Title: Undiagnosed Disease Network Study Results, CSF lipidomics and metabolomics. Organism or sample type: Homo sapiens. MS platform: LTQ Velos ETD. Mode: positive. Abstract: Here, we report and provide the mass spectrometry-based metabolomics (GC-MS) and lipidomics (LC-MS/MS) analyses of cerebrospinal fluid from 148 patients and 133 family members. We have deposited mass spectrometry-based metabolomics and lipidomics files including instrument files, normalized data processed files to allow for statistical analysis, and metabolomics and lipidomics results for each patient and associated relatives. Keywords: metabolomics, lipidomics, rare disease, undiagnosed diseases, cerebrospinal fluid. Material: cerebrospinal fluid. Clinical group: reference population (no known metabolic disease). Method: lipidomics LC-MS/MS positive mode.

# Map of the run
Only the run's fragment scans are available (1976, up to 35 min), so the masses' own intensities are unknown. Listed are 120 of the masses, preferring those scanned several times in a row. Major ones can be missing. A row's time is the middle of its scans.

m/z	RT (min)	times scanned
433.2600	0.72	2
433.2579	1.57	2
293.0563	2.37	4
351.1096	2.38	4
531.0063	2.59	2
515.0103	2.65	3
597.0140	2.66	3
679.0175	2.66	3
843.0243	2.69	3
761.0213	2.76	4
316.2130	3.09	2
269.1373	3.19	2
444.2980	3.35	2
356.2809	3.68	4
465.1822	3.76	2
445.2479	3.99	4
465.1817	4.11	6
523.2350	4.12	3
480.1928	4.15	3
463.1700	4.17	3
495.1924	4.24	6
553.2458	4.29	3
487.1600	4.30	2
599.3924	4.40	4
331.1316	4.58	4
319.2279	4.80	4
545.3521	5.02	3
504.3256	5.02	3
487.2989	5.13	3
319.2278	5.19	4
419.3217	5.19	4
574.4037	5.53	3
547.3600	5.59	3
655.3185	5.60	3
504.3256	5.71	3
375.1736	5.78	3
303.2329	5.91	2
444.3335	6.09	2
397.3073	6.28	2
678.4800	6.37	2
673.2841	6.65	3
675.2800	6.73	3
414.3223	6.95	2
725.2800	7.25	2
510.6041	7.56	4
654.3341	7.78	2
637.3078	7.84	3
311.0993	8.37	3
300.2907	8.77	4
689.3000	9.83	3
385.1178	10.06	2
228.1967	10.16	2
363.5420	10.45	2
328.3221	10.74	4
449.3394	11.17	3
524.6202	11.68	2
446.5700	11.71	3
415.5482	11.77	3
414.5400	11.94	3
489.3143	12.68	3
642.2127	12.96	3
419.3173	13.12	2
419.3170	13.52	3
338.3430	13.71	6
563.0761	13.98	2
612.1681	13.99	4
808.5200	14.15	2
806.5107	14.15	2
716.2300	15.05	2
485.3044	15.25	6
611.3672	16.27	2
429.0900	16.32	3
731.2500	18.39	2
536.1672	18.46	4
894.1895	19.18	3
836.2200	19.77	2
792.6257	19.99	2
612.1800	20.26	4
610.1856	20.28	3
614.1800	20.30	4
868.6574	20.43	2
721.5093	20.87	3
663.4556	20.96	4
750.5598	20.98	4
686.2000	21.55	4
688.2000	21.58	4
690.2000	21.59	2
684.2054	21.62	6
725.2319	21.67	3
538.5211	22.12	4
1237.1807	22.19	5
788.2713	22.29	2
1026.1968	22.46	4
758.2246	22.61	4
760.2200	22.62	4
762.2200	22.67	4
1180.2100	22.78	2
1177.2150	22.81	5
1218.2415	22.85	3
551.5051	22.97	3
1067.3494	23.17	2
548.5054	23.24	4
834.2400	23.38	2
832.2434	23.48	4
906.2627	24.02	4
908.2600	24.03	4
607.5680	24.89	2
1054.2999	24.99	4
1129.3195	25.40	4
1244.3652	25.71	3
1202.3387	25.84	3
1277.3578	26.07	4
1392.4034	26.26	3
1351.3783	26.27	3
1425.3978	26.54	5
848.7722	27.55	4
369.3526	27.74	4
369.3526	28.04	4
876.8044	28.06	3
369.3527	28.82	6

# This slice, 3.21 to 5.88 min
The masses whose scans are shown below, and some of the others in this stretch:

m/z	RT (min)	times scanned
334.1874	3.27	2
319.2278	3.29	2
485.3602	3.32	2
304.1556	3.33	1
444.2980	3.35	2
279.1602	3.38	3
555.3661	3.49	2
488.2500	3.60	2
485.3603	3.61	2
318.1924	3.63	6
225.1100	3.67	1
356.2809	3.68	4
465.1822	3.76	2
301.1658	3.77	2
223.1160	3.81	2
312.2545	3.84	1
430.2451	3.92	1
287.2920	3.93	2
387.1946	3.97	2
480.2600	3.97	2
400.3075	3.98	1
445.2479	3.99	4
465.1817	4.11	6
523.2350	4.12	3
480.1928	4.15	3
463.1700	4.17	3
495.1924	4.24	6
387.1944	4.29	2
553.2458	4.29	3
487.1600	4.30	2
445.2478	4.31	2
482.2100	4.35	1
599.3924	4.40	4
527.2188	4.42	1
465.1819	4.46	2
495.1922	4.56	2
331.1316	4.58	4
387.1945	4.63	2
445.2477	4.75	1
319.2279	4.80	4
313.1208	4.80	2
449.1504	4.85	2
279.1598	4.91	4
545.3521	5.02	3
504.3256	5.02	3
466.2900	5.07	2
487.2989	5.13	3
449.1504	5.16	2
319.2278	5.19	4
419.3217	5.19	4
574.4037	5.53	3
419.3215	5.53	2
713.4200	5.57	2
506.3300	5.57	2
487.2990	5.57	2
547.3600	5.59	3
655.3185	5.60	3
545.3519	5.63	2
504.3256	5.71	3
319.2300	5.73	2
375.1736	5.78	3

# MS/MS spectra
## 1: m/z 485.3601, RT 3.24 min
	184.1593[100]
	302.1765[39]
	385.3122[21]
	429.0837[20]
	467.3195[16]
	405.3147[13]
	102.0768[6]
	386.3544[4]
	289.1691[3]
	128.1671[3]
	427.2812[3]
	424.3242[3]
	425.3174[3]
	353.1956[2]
Ion formula C26H49N2O6+; adduct and structure open. A better scan would help confirm this. Some main peaks are unassigned, so the spectrum may be mixed.

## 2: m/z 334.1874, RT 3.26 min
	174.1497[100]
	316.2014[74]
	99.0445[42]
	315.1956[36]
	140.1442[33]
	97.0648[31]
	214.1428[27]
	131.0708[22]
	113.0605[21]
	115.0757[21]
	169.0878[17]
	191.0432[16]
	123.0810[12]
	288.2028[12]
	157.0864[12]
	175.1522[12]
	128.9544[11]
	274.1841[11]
Best ion formula, uncertain: C15H28NO7+. This spectrum alone may not be enough to confirm it.
Peak formulas, by exact mass:
97.0648 C6H9O+
99.0445 C5H7O2+
113.0605 C6H9O2+
115.0757 C6H11O2+
123.0810 C8H11O+
131.0708 C6H11O3+
157.0864 C8H13O3+ loss of C7H15NO4
174.1497 C9H20NO2+ loss of C6H8O5

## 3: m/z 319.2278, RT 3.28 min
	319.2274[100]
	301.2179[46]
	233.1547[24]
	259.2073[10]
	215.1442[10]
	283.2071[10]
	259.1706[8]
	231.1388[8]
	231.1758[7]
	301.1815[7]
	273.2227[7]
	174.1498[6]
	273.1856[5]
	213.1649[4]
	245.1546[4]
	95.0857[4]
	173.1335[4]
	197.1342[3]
Likely formula C20H30O3 ([M+H]+, ion C20H31O3+).

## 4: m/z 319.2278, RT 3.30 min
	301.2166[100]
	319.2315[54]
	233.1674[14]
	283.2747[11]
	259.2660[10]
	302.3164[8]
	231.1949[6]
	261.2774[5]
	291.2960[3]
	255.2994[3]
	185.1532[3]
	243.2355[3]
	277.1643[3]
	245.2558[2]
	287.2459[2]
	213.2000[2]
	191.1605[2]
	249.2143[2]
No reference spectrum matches. Candidate ion formulas, none certain: C20H31O3+ 0.94. Top candidate: [M+H]+ of C20H30O3. Assuming C20H31O3+: assigned ions: 301.2166 C20H29O2+, 231.1949 C13H27O3+. Precursor loses H2O to 301.2166.

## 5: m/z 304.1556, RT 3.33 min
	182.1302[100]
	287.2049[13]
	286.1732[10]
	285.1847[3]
Best ion formula, uncertain: C17H22NO4+.

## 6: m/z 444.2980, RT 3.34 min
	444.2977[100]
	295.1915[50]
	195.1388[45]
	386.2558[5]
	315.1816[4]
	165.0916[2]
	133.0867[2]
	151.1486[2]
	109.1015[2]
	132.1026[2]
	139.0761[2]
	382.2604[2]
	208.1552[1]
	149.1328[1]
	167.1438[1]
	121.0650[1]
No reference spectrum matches. Candidate ion formulas, none certain: C23H42NO7+ 0.50.

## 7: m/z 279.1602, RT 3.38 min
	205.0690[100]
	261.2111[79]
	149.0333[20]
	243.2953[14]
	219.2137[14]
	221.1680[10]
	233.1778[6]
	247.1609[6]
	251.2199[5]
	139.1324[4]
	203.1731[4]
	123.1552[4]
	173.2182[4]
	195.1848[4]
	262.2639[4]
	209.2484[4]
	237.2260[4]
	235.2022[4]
Ion formula C16H23O4+; adduct and structure open. A better scan would help confirm this. Some main peaks are unassigned, so the spectrum may be mixed.

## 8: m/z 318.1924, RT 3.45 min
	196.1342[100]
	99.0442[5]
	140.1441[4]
Ion formula C15H28NO6+; adduct and structure open. A better scan would help confirm this.
Peak formulas, by exact mass:
99.0442 C5H7O2+
196.1342 C11H18NO2+ loss of C4H10O4

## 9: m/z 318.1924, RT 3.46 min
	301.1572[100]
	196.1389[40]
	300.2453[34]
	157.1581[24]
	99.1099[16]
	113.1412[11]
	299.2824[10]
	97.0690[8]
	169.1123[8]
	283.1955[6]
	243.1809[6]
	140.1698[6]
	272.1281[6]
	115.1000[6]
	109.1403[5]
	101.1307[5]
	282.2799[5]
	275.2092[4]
Best ion formula, uncertain: C15H28NO6+. A better scan would help confirm this.

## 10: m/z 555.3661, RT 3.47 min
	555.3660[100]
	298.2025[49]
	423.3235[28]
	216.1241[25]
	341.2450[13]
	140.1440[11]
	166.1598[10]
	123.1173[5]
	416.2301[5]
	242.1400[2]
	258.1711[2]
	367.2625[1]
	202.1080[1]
Likely formula C29H50N2O8 ([M+H]+, ion C29H51N2O8+). A better scan would help confirm this.
Peak formulas, by exact mass:
123.1173 C9H15+
140.1440 C9H18N+
166.1598 C11H20N+
216.1241 C10H18NO4+
298.2025 C16H28NO4+
341.2450 C18H33N2O4+
416.2301 C20H34NO8+ loss of C9H17N
423.3235 C24H43N2O4+ loss of C5H8O4
555.3660 C29H51N2O8+ precursor

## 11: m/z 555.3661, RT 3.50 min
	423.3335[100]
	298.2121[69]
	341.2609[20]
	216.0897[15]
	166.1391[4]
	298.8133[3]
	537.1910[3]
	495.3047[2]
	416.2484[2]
Likely formula C29H50N2O8 ([M+H]+, ion C29H51N2O8+). A better scan would help confirm this.
Peak formulas, by exact mass:
216.0897 C12H12N2O2+•
423.3335 C22H47O7+ loss of C7H4N2O

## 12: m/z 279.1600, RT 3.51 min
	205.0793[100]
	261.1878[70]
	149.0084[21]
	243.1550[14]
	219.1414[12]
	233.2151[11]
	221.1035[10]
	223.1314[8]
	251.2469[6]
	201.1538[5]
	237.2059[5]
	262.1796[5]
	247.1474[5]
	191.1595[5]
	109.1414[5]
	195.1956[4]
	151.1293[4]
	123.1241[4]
Ion formula C16H23O4+; adduct and structure open. A better scan would help confirm this. Some main peaks are unassigned, so the spectrum may be mixed.

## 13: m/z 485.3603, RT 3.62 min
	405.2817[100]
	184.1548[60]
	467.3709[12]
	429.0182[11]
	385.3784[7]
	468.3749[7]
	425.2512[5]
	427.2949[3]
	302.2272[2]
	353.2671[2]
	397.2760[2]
Best ion formula, uncertain: C26H49N2O6+. A better scan would help confirm this. Some main peaks are unassigned, so the spectrum may be mixed.

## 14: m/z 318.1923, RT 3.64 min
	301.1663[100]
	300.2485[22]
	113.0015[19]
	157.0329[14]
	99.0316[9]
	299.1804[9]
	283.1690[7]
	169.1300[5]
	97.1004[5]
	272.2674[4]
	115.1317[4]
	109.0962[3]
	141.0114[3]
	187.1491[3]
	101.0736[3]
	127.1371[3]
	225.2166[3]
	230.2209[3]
Best ion formula, uncertain: C15H28NO6+. A better scan would help confirm this.

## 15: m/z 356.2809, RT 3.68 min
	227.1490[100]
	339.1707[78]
Ion formula C20H38NO4+; adduct and structure open. A better scan would help confirm this. Some main peaks are unassigned, so the spectrum may be mixed.

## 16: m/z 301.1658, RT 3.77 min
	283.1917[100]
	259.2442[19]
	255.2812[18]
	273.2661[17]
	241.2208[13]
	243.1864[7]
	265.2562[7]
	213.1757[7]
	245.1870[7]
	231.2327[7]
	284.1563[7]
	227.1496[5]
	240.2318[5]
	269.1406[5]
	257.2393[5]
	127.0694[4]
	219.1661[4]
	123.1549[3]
Ion formula C15H25O6+; adduct and structure open. Another ion of the same compound would help confirm this.

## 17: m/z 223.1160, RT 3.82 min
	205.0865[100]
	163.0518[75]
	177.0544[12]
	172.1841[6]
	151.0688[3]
Ion formula C13H19OS+; adduct and structure open. A better scan would help confirm this. Some main peaks are unassigned, so the spectrum may be mixed.

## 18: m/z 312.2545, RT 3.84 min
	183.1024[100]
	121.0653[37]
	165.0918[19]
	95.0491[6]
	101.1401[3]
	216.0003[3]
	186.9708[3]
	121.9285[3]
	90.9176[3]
[M+NH4]+ of C18H30O3; a weak lead is NP-40, CC(C)(C)CC(C)(C)c1ccc(OCCOCCO)cc1 or something close to it.
Peak formulas, by exact mass:
95.0491 C6H7O+
121.0653 C8H9O+
165.0918 C10H13O2+
183.1024 C10H15O3+ loss of C8H19N
Ranked candidates for C18H30O3 [M+NH4]+:
NP-40, CC(C)(C)CC(C)(C)c1ccc(OCCOCCO)cc1, p=0.44
other, p=0.56

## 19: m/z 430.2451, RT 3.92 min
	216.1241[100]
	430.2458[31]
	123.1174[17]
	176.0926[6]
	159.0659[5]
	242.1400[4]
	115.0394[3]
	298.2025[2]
Likely COC(=O)CCC(=O)OCCN1C(C)(C)CC(OC(=O)CCC(=O)OC)CC1(C)C (C21H35NO8, [M+H]+). Class: Carboxylic acids and derivatives.
Peak formulas, by exact mass:
123.1174 C9H15+
159.0659 C7H11O4+ (piece *CCOC(=O)CCC(=O)OC)
176.0926 C7H14NO4+
216.1241 C10H18NO4+
430.2458 C21H36NO8+ precursor
Ranked candidates for C21H35NO8 [M+H]+:
COC(=O)CCC(=O)OCCN1C(C)(C)CC(OC(=O)CCC(=O)OC)CC1(C)C, p=0.77
other, p=0.23

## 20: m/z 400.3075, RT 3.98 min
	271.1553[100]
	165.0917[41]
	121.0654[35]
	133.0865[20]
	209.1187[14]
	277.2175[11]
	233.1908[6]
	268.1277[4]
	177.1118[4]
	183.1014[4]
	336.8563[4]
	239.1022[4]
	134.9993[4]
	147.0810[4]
[M+NH4]+ of C22H38O5; a weak lead is Triton X-45(n=4), CC(C)(C)CC(C)(C)c1ccc(OCCOCCOCCOCCO)cc1 or something close to it.
Peak formulas, by exact mass:
121.0654 C8H9O+
165.0917 C10H13O2+
183.1014 C10H15O3+
271.1553 C14H23O5+ loss of C8H19N
Ranked candidates for C22H38O5 [M+NH4]+:
Triton X-45(n=4), CC(C)(C)CC(C)(C)c1ccc(OCCOCCOCCOCCO)cc1, p=0.43
CCCCCC(C)(C)c1ccc(OCCOCCOCCOCCO)cc1, p=0.04
other, p=0.53

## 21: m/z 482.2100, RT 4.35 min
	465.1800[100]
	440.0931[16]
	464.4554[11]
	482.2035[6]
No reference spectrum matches. Candidate ion formulas, none certain: C29H28N3O4+ 0.31; C25H32F3NO3P+ 0.15.

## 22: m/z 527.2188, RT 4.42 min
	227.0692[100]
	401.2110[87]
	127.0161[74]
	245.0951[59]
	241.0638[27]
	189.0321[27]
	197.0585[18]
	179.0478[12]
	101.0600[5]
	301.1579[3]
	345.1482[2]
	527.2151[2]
Likely formula C22H40O10P2 ([M+H]+, ion C22H41O10P2+).

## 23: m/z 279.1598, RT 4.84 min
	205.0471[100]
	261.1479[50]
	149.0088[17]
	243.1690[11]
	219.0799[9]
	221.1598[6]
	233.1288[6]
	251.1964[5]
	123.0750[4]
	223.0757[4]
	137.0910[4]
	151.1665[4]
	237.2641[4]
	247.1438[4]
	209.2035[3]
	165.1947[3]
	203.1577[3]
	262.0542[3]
Best ion formula, uncertain: C16H23O4+. Some main peaks are unassigned, so the spectrum may be mixed.

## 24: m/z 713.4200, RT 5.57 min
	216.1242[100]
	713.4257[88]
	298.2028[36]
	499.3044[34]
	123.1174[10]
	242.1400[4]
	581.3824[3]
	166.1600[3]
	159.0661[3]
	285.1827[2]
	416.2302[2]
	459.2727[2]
Best ion formula, uncertain: C36H61N2O12+.
Peak formulas, by exact mass:
123.1174 C9H15+
216.1242 C10H18NO4+
298.2028 C16H28NO4+
713.4257 C36H61N2O12+ precursor

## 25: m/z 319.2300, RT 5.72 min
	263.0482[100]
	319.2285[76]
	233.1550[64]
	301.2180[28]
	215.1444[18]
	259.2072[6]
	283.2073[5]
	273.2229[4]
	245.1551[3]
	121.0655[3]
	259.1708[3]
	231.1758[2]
Best ion formula, uncertain: C20H31O3+.

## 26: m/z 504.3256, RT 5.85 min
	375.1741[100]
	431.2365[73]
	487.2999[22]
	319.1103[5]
Best ion formula, uncertain: C29H47NO4P+.

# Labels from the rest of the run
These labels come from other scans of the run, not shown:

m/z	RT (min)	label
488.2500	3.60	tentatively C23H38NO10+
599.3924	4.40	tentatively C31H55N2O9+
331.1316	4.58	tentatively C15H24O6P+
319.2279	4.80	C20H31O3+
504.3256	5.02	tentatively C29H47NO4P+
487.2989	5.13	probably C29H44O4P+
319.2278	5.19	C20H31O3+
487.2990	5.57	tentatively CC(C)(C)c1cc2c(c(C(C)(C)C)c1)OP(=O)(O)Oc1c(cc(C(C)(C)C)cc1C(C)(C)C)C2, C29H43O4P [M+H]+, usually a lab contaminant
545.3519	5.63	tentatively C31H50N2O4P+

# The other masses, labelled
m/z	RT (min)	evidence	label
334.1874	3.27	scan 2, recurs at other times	tentatively C15H28NO7+ (perhaps background, or a peak's tail)
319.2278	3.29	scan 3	probably C20H30O3 [M+H]+
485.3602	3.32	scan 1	probably C26H49N2O6+ (the spectrum may be mixed)
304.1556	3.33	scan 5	tentatively C17H22NO4+
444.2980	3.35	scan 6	unknown
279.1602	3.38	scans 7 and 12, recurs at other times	probably C16H23O4+ (the spectrum may be mixed) (perhaps background, or a peak's tail)
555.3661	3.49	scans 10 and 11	probably C29H50N2O8 [M+H]+
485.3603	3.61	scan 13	tentatively C26H49N2O6+ (the spectrum may be mixed)
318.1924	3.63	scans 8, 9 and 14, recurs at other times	probably C15H28NO6+ (perhaps background, or a peak's tail)
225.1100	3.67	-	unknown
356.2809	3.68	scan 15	probably C20H38NO4+ (the spectrum may be mixed)
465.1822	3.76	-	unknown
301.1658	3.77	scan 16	probably C15H25O6+
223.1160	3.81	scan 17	probably C13H19OS+ (the spectrum may be mixed)
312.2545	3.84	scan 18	tentatively NP-40 or an isomer, C18H30O3 [M+NH4]+, usually a lab contaminant
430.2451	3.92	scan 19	likely COC(=O)CCC(=O)OCCN1C(C)(C)CC(OC(=O)CCC(=O)OC)CC1(C)C, C21H35NO8 [M+H]+, usually a lab contaminant
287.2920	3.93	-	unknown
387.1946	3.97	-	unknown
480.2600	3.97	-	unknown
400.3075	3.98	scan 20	tentatively Triton X-45(n=4) or an isomer, C22H38O5 [M+NH4]+, usually a lab contaminant
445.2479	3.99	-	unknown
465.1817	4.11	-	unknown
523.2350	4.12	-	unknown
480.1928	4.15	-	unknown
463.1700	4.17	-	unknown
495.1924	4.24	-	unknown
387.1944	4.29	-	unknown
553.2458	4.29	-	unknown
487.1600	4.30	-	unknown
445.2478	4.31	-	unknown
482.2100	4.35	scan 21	unknown
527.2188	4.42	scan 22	probably C22H40O10P2 [M+H]+
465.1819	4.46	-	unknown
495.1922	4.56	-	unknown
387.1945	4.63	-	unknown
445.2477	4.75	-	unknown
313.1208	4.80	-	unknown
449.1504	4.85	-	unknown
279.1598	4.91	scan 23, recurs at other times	tentatively C16H23O4+ (the spectrum may be mixed) (perhaps background, or a peak's tail)
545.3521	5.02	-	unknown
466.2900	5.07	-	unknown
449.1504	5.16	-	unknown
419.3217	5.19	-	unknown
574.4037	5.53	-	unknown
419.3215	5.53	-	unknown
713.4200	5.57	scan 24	tentatively C36H61N2O12+
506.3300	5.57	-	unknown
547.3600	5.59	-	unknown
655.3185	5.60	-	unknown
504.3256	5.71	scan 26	tentatively C29H47NO4P+
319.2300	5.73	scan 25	tentatively C20H31O3+
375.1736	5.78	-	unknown